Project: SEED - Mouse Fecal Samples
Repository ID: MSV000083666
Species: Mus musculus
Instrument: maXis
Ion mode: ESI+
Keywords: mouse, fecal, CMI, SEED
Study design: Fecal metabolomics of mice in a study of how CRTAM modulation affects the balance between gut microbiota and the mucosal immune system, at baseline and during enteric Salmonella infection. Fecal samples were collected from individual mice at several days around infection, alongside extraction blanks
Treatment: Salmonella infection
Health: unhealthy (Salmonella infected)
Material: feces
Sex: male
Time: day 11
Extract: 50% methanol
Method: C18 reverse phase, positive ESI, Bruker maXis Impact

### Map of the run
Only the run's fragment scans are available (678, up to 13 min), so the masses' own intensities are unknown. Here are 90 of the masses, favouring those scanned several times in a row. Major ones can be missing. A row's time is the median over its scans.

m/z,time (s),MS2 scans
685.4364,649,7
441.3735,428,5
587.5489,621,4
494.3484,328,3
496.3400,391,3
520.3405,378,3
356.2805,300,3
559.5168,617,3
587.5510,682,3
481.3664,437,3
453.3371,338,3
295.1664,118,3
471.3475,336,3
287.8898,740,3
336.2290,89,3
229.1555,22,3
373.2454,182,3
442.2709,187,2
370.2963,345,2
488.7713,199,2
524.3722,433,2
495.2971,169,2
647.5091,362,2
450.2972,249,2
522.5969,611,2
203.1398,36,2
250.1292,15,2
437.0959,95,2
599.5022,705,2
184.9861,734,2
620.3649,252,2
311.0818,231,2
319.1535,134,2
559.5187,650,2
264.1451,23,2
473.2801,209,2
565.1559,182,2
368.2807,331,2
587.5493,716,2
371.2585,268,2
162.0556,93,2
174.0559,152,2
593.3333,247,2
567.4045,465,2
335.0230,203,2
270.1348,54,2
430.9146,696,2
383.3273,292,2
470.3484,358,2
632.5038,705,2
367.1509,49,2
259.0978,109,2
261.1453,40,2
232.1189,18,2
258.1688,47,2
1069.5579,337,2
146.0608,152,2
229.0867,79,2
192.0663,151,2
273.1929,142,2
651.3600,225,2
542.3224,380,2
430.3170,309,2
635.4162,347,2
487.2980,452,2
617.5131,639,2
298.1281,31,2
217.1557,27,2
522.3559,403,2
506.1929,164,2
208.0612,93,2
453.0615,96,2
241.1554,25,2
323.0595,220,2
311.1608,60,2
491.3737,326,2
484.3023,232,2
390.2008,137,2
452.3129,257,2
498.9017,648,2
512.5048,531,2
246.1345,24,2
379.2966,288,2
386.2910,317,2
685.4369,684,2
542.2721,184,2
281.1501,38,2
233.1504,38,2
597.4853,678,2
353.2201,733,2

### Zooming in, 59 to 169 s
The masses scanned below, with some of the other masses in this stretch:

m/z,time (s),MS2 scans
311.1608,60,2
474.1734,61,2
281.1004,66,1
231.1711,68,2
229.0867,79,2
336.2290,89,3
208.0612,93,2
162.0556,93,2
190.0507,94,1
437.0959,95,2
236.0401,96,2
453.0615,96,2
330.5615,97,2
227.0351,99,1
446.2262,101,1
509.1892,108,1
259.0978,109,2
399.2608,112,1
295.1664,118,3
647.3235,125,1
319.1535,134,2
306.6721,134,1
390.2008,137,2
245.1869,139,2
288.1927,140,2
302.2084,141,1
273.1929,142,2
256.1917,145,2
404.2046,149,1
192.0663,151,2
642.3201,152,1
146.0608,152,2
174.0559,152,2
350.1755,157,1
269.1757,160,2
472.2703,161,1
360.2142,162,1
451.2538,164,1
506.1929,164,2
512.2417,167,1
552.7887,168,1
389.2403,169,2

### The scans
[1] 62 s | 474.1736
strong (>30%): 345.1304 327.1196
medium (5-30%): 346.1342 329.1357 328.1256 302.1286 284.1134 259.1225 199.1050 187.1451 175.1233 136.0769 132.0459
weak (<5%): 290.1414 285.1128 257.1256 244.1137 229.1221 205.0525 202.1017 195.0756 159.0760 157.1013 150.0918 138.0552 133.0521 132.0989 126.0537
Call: [M+H]+ of C20H23N7O7, probably Folinic acid, Nc1nc(=O)c2c([nH]1)NCC(CNc1ccc(C(=O)NC(CCC(=O)O)C(=O)O)cc1)N2C=O. Likely class: Carboxylic acids and derivatives.
Candidates for C20H23N7O7 [M+H]+, with the chance of each:
- 0.72 Folinic acid, Nc1nc(=O)c2c([nH]1)NCC(CNc1ccc(C(=O)NC(CCC(=O)O)C(=O)O)cc1)N2C=O
- 0.05 CN1C(=O)c2nc(N)nc(=O)n2CC1CNc1ccc(C(=O)NC(CCC(=O)O)C(=O)O)cc1
- 0.03 10-Formyltetrahydrofolate, Nc1nc2c(c(=O)[nH]1)NC(CN(C=O)c1ccc(C(=O)NC(CCC(=O)O)C(=O)O)cc1)CN2
- 0.20 something else
Peak formulas, by exact mass:
- 327.1196 C14H19N2O7+
- 284.1134 C13H18NO6+
- 259.1225 C15H17NO3+•
- 257.1256 C10H17N4O4+
- 199.1050 C4H15N4O5+
- 175.1233 C11H15N2+
- 136.0769 C8H10NO+
- 132.0459 C8H6NO+

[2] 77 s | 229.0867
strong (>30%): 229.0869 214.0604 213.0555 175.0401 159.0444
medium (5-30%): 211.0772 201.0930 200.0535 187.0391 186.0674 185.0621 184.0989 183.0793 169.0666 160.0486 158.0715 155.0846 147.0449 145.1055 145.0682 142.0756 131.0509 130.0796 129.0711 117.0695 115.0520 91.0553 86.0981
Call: Neutral losses: H2O to 211.0772, CO to 201.0930, C3H6 to 187.0391, C2H4O2 to 169.0666. By mass alone: 158.0715 C9H8N3+, 129.0711 C10H9+, 91.0553 C7H7+.

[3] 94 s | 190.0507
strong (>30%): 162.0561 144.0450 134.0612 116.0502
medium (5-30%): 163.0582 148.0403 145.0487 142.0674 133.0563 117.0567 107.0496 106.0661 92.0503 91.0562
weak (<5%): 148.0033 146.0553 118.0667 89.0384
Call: Ion formula C10H8NO3+; adduct and structure open.
Peak formulas, by exact mass:
- 162.0561 C9H8NO2+ (loss of CO)
- 148.0403 C8H6NO2+ (loss of C2H2O)
- 144.0450 C9H6NO+ (loss of CH2O2)
- 134.0612 C8H8NO+ (loss of C2O2)
- 116.0502 C8H6N+ (loss of C2H2O3)
- 107.0496 C7H7O+ (loss of C3HNO2)
- 106.0661 C7H8N+ (loss of C3O3)
- 92.0503 C6H6N+ (loss of C4H2O3)
- 89.0384 C7H5+

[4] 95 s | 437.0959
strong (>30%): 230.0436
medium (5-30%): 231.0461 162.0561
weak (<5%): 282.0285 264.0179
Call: Ion formula probably C20H18N2NaO8+.
Peak formulas, by exact mass:
- 230.0436 C10H9NNaO4+
- 162.0561 C9H8NO2+

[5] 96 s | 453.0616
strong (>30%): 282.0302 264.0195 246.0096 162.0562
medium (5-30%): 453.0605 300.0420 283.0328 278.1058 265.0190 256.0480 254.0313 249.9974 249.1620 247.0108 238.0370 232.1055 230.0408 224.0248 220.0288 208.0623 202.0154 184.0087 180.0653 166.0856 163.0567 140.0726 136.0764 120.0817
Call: By mass alone: 136.0764 C8H10NO+, 120.0817 C8H10N+.

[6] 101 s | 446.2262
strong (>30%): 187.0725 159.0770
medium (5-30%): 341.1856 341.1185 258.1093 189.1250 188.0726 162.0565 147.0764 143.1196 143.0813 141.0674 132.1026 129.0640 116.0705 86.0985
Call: By mass alone: 159.0770 C6H11N2O3+, 147.0764 C5H11N2O3+, 143.0813 C6H11N2O2+, 116.0705 C5H10NO2+.

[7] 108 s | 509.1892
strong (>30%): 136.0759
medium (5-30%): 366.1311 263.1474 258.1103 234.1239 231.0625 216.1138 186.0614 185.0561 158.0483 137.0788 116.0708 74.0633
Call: Likely formula C22H28N4O10 ([M+H]+, ion C22H29N4O10+).
Candidates for C22H28N4O10 [M+H]+, with the chance of each:
- 0.19 NC(CC(=O)O)C(=O)NC(CC(=O)O)C(=O)NC(Cc1ccc(O)cc1)C(=O)N1CCCC1C(=O)O (in silico)
- 0.81 something else
Peak formulas, by exact mass:
- 366.1311 C16H20N3O7+
- 258.1103 C10H16N3O5+
- 234.1239 C12H16N3O2+
- 231.0625 C8H11N2O6+
- 216.1138 C12H14N3O+
- 186.0614 C4H12NO7+
- 185.0561 C7H9N2O4+
- 136.0759 C8H10NO+
- 116.0708 C5H10NO2+

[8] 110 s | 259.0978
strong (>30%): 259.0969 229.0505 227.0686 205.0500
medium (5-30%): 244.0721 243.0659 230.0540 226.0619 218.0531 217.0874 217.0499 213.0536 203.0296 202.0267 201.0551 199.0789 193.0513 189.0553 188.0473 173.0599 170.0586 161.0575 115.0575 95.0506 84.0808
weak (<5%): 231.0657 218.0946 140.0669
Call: Likely formula C15H14O4 ([M+H]+, ion C15H15O4+). Likely class: Coumarins and derivatives.
Candidates for C15H14O4 [M+H]+, with the chance of each:
- 0.24 Xanthoxyletin, COc1c2c(cc3oc(=O)ccc13)OC(C)(C)C=C2
- 0.07 5-Methoxyseselin, COc1cc2c(c3oc(=O)ccc13)C=CC(C)(C)O2
- 0.69 something else
Peak formulas, by exact mass:
- 259.0969 C15H15O4+ (precursor)
- 243.0659 C14H11O4+ (loss of CH4)
- 231.0657 C13H11O4+ (loss of C2H4)
- 229.0505 C13H9O4+ (loss of C2H6)
- 217.0874 C13H13O3+ (loss of C2H2O)
- 217.0499 C12H9O4+ (loss of C3H6)
- 205.0500 C11H9O4+ (loss of C4H6)
- 201.0551 C12H9O3+ (loss of C3H6O)
- 193.0513 C10H9O4+ (loss of C5H6)
- 189.0553 C11H9O3+ (loss of C4H6O)
- 173.0599 C11H9O2+ (loss of C4H6O2)

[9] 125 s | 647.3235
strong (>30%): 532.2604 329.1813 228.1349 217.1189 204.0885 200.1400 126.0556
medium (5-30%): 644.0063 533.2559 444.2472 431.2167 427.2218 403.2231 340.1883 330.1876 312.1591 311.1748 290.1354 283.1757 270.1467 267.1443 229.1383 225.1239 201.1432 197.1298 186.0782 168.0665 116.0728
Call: Likely formula C27H46N6O12 ([M+H]+, ion C27H47N6O12+).
Candidates for C27H46N6O12 [M+H]+, with the chance of each:
- 0.14 CC(=O)NC1C(NC(=O)CC(N)C(=O)NC(CC(C)C)C(=O)NC(C(=O)N2CCCC2C(=O)O)C(C)O)OC(CO)C(O)C1O (in silico)
- 0.86 something else
Peak formulas, by exact mass:
- 444.2472 C19H34N5O7+
- 340.1883 C16H26N3O5+
- 290.1354 C11H20N3O6+
- 283.1757 C12H27O7+
- 270.1467 C12H20N3O4+
- 267.1443 C11H23O7+
- 228.1349 C10H18N3O3+
- 225.1239 C11H17N2O3+
- 217.1189 C9H17N2O4+
- 200.1400 C9H18N3O2+
- 197.1298 C10H17N2O2+
- 186.0782 C9H8N5+
- 168.0665 C8H10NO3+
- 126.0556 C6H8NO2+

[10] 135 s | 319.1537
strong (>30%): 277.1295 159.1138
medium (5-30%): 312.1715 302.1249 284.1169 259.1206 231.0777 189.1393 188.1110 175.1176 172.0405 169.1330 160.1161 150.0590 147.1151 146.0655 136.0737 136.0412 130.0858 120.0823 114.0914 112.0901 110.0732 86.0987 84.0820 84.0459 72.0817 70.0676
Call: Ion formula probably C14H19N6O3+. A better scan would help confirm this.
Peak formulas, by exact mass:
- 302.1249 C14H16N5O3+ (loss of NH3)
- 284.1169 C14H14N5O2+ (loss of H2O + NH3)
- 277.1295 C13H17N4O3+ (loss of CH2N2)
- 259.1206 C13H15N4O2+ (loss of CH4N2O)
- 231.0777 C12H11N2O3+ (loss of C2H8N4)
- 189.1393 C12H17N2+
- 172.0405 C10H6NO2+
- 159.1138 C7H15N2O2+
- 120.0823 C8H10N+
- 114.0914 C6H12NO+
- 84.0820 C5H10N+
- 72.0817 C4H10N+

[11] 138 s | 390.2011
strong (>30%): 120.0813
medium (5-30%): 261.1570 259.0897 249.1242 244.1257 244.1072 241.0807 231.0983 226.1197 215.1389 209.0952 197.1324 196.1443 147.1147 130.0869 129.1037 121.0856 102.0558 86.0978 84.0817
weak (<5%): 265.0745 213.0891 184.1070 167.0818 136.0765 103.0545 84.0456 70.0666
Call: Ion formula probably C18H29N3NaO5+. This ion alone may not settle the call.
Peak formulas, by exact mass:
- 249.1242 C13H17N2O3+
- 244.1072 C11H15N3NaO2+
- 241.0807 C8H14N2NaO5+
- 231.0983 C9H15N2O5+
- 226.1197 C10H16N3O3+
- 209.0952 C13H14NaO+
- 197.1324 C15H17+
- 184.1070 C6H15N3NaO2+
- 167.0818 C8H11N2O2+
- 136.0765 C8H10NO+
- 130.0869 C6H12NO2+
- 129.1037 C6H13N2O+
- 120.0813 C8H10N+
- 103.0545 C8H7+
- 102.0558 C4H8NO2+
- 86.0978 C5H12N+
- 84.0817 C5H10N+
- 84.0456 C4H6NO+

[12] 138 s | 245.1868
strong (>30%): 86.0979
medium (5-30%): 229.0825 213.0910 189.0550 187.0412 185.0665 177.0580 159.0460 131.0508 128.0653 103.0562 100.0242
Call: Likely formula C12H24N2O3 ([M+H]+, ion C12H25N2O3+). Likely class: Carboxylic acids and derivatives. A better scan would help confirm this.
Candidates for C12H24N2O3 [M+H]+, with the chance of each:
- 0.05 Isoleucylisoleucine, CCC(C)C(N)C(=O)NC(C(=O)O)C(C)CC
- 0.05 Leucylleucine, CC(C)CC(N)C(=O)NC(CC(C)C)C(=O)O
- 0.04 H-Leu-Ile-OH, CCC(C)C(NC(=O)C(N)CC(C)C)C(=O)O
- 0.04 H-Ile-Leu-OH, CCC(C)C(N)C(=O)NC(CC(C)C)C(=O)O
- 0.82 something else
Peak formulas, by exact mass:
- 131.0508 C9H7O+
- 86.0979 C5H12N+

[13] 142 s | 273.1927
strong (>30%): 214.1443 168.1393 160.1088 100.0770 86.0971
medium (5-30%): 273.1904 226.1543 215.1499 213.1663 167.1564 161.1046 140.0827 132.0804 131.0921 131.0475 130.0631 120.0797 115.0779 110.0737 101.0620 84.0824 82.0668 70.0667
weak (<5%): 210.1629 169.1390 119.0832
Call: Likely formula C12H24N4O3 ([M+H]+, ion C12H25N4O3+). Likely class: Carboxylic acids and derivatives.
Candidates for C12H24N4O3 [M+H]+, with the chance of each:
- 0.18 CCC(C)C(NC(=O)CCCCNC(=N)N)C(=O)O (in silico)
- 0.04 CC(C)CC(NC(=O)CCCCNC(=N)N)C(=O)O (in silico)
- 0.78 something else
Peak formulas, by exact mass:
- 273.1904 C12H25N4O3+ (precursor)
- 214.1443 C11H20NO3+ (loss of CH5N3)
- 168.1393 C10H18NO+
- 161.1046 C5H13N4O2+
- 160.1088 C6H14N3O2+
- 140.0827 C6H10N3O+
- 100.0770 C5H10NO+
- 86.0971 C5H12N+

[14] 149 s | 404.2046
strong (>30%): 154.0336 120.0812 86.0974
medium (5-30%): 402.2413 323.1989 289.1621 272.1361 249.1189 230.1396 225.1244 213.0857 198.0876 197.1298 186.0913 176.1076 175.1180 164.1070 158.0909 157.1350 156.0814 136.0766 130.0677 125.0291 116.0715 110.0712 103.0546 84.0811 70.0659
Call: Ion formula probably C18H26N7O4+. This ion alone may not settle the call.
Peak formulas, by exact mass:
- 289.1621 C10H21N6O4+
- 272.1361 C10H18N5O4+
- 230.1396 C11H20NO4+
- 225.1244 C11H17N2O3+
- 198.0876 C8H12N3O3+
- 197.1298 C10H17N2O2+
- 176.1076 C11H14NO+
- 164.1070 C10H14NO+
- 157.1350 C8H17N2O+
- 156.0814 C11H10N+
- 136.0766 C8H10NO+
- 120.0812 C8H10N+
- 116.0715 C5H10NO2+
- 110.0712 C5H8N3+
- 103.0546 C8H7+
- 86.0974 C5H12N+
- 84.0811 C5H10N+
- 70.0659 C4H8N+

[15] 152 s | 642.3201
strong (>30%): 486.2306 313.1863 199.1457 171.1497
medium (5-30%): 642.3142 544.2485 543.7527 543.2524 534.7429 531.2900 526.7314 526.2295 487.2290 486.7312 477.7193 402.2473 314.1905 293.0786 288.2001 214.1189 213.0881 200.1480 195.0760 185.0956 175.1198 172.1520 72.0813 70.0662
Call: By mass alone: 72.0813 C4H10N+, 70.0662 C4H8N+.

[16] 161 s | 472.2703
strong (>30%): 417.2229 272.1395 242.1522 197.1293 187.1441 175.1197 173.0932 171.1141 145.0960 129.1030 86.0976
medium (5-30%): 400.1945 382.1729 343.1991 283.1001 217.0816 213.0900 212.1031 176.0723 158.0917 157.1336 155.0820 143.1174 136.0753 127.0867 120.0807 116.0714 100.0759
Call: By mass alone: 129.1030 C6H13N2O+, 120.0807 C8H10N+, 116.0714 C5H10NO2+, 86.0976 C5H12N+.

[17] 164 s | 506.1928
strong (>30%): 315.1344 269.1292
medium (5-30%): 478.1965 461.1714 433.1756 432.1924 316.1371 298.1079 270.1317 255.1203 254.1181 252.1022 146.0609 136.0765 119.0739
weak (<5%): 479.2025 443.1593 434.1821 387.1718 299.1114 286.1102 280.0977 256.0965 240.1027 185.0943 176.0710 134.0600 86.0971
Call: Likely formula C27H27N3O7 ([M+H]+, ion C27H28N3O7+). Likely class: Carboxylic acids and derivatives.
Candidates for C27H27N3O7 [M+H]+, with the chance of each:
- 0.14 NC1Cc2ccc(O)c(c2)Oc2ccc(cc2)CC(C(=O)O)NC(=O)C(Cc2ccc(O)cc2)NC1=O (in silico)
- 0.03 NC1Cc2ccc(cc2)Oc2cc(ccc2O)CC(C(=O)O)N=C(O)C(Cc2ccc(O)cc2)N=C1O (in silico)
- 0.83 something else
Peak formulas, by exact mass:
- 461.1714 C26H25N2O6+ (loss of CH3NO)
- 433.1756 C25H25N2O5+ (loss of C2H3NO2)
- 432.1924 C25H26N3O4+ (loss of C2H2O3)
- 315.1344 C17H19N2O4+
- 298.1079 C17H16NO4+
- 286.1102 C16H16NO4+
- 280.0977 C17H14NO3+
- 269.1292 C16H17N2O2+
- 254.1181 C16H16NO2+
- 252.1022 C16H14NO2+
- 176.0710 C10H10NO2+
- 146.0609 C9H8NO+
- 136.0765 C8H10NO+
- 119.0739 C8H9N+•

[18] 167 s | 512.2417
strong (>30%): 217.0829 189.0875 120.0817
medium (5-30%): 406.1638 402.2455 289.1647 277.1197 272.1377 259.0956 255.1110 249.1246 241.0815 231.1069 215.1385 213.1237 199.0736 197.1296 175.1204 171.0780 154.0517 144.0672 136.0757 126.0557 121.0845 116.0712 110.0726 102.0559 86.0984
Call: By mass alone: 144.0672 C6H10NO3+, 126.0557 C6H8NO2+, 120.0817 C8H10N+, 116.0712 C5H10NO2+, 102.0559 C4H8NO2+.

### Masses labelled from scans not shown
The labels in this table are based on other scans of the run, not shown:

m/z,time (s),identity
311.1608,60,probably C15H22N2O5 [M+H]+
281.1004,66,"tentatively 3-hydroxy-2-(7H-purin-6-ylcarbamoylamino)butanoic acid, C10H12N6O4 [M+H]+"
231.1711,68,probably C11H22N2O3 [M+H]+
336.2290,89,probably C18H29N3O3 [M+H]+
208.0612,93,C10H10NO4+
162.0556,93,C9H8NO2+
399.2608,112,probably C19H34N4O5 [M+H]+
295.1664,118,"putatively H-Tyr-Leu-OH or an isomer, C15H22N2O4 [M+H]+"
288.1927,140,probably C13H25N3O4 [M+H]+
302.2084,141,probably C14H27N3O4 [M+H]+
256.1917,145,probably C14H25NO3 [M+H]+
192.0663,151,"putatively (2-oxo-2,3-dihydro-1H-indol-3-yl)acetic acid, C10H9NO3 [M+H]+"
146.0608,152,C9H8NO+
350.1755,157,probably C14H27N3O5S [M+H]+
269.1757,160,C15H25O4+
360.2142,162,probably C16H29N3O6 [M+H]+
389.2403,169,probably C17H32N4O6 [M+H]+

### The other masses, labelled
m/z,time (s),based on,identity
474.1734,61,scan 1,"likely Folinic acid, C20H23N7O7 [M+H]+"
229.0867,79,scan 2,unknown
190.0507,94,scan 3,C10H8NO3+
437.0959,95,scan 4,tentatively C20H18N2NaO8+
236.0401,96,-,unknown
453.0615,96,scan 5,unknown
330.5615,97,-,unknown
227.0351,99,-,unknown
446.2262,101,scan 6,unknown
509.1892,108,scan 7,probably C22H28N4O10 [M+H]+
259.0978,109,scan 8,probably C15H14O4 [M+H]+
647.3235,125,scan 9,probably C27H46N6O12 [M+H]+
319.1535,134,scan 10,tentatively C14H19N6O3+
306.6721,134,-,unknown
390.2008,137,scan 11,tentatively C18H29N3NaO5+
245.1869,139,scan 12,probably C12H24N2O3 [M+H]+
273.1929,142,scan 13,probably C12H24N4O3 [M+H]+
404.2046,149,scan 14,tentatively C18H26N7O4+
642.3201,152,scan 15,unknown
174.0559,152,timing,"probably [M+H-H2O]+ of the molecule that gives 192.0663 (putatively (2-oxo-2,3-dihydro-1H-indol-3-yl)acetic acid)"
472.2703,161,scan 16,unknown
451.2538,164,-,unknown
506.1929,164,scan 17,probably C27H27N3O7 [M+H]+
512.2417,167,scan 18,unknown
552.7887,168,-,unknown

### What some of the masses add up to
- At 151 s, 2 masses probably come from one molecule, putatively (2-oxo-2,3-dihydro-1H-indol-3-yl)acetic acid (C10H9NO3): 192.0663 [M+H]+ and 174.0559 [M+H-H2O]+.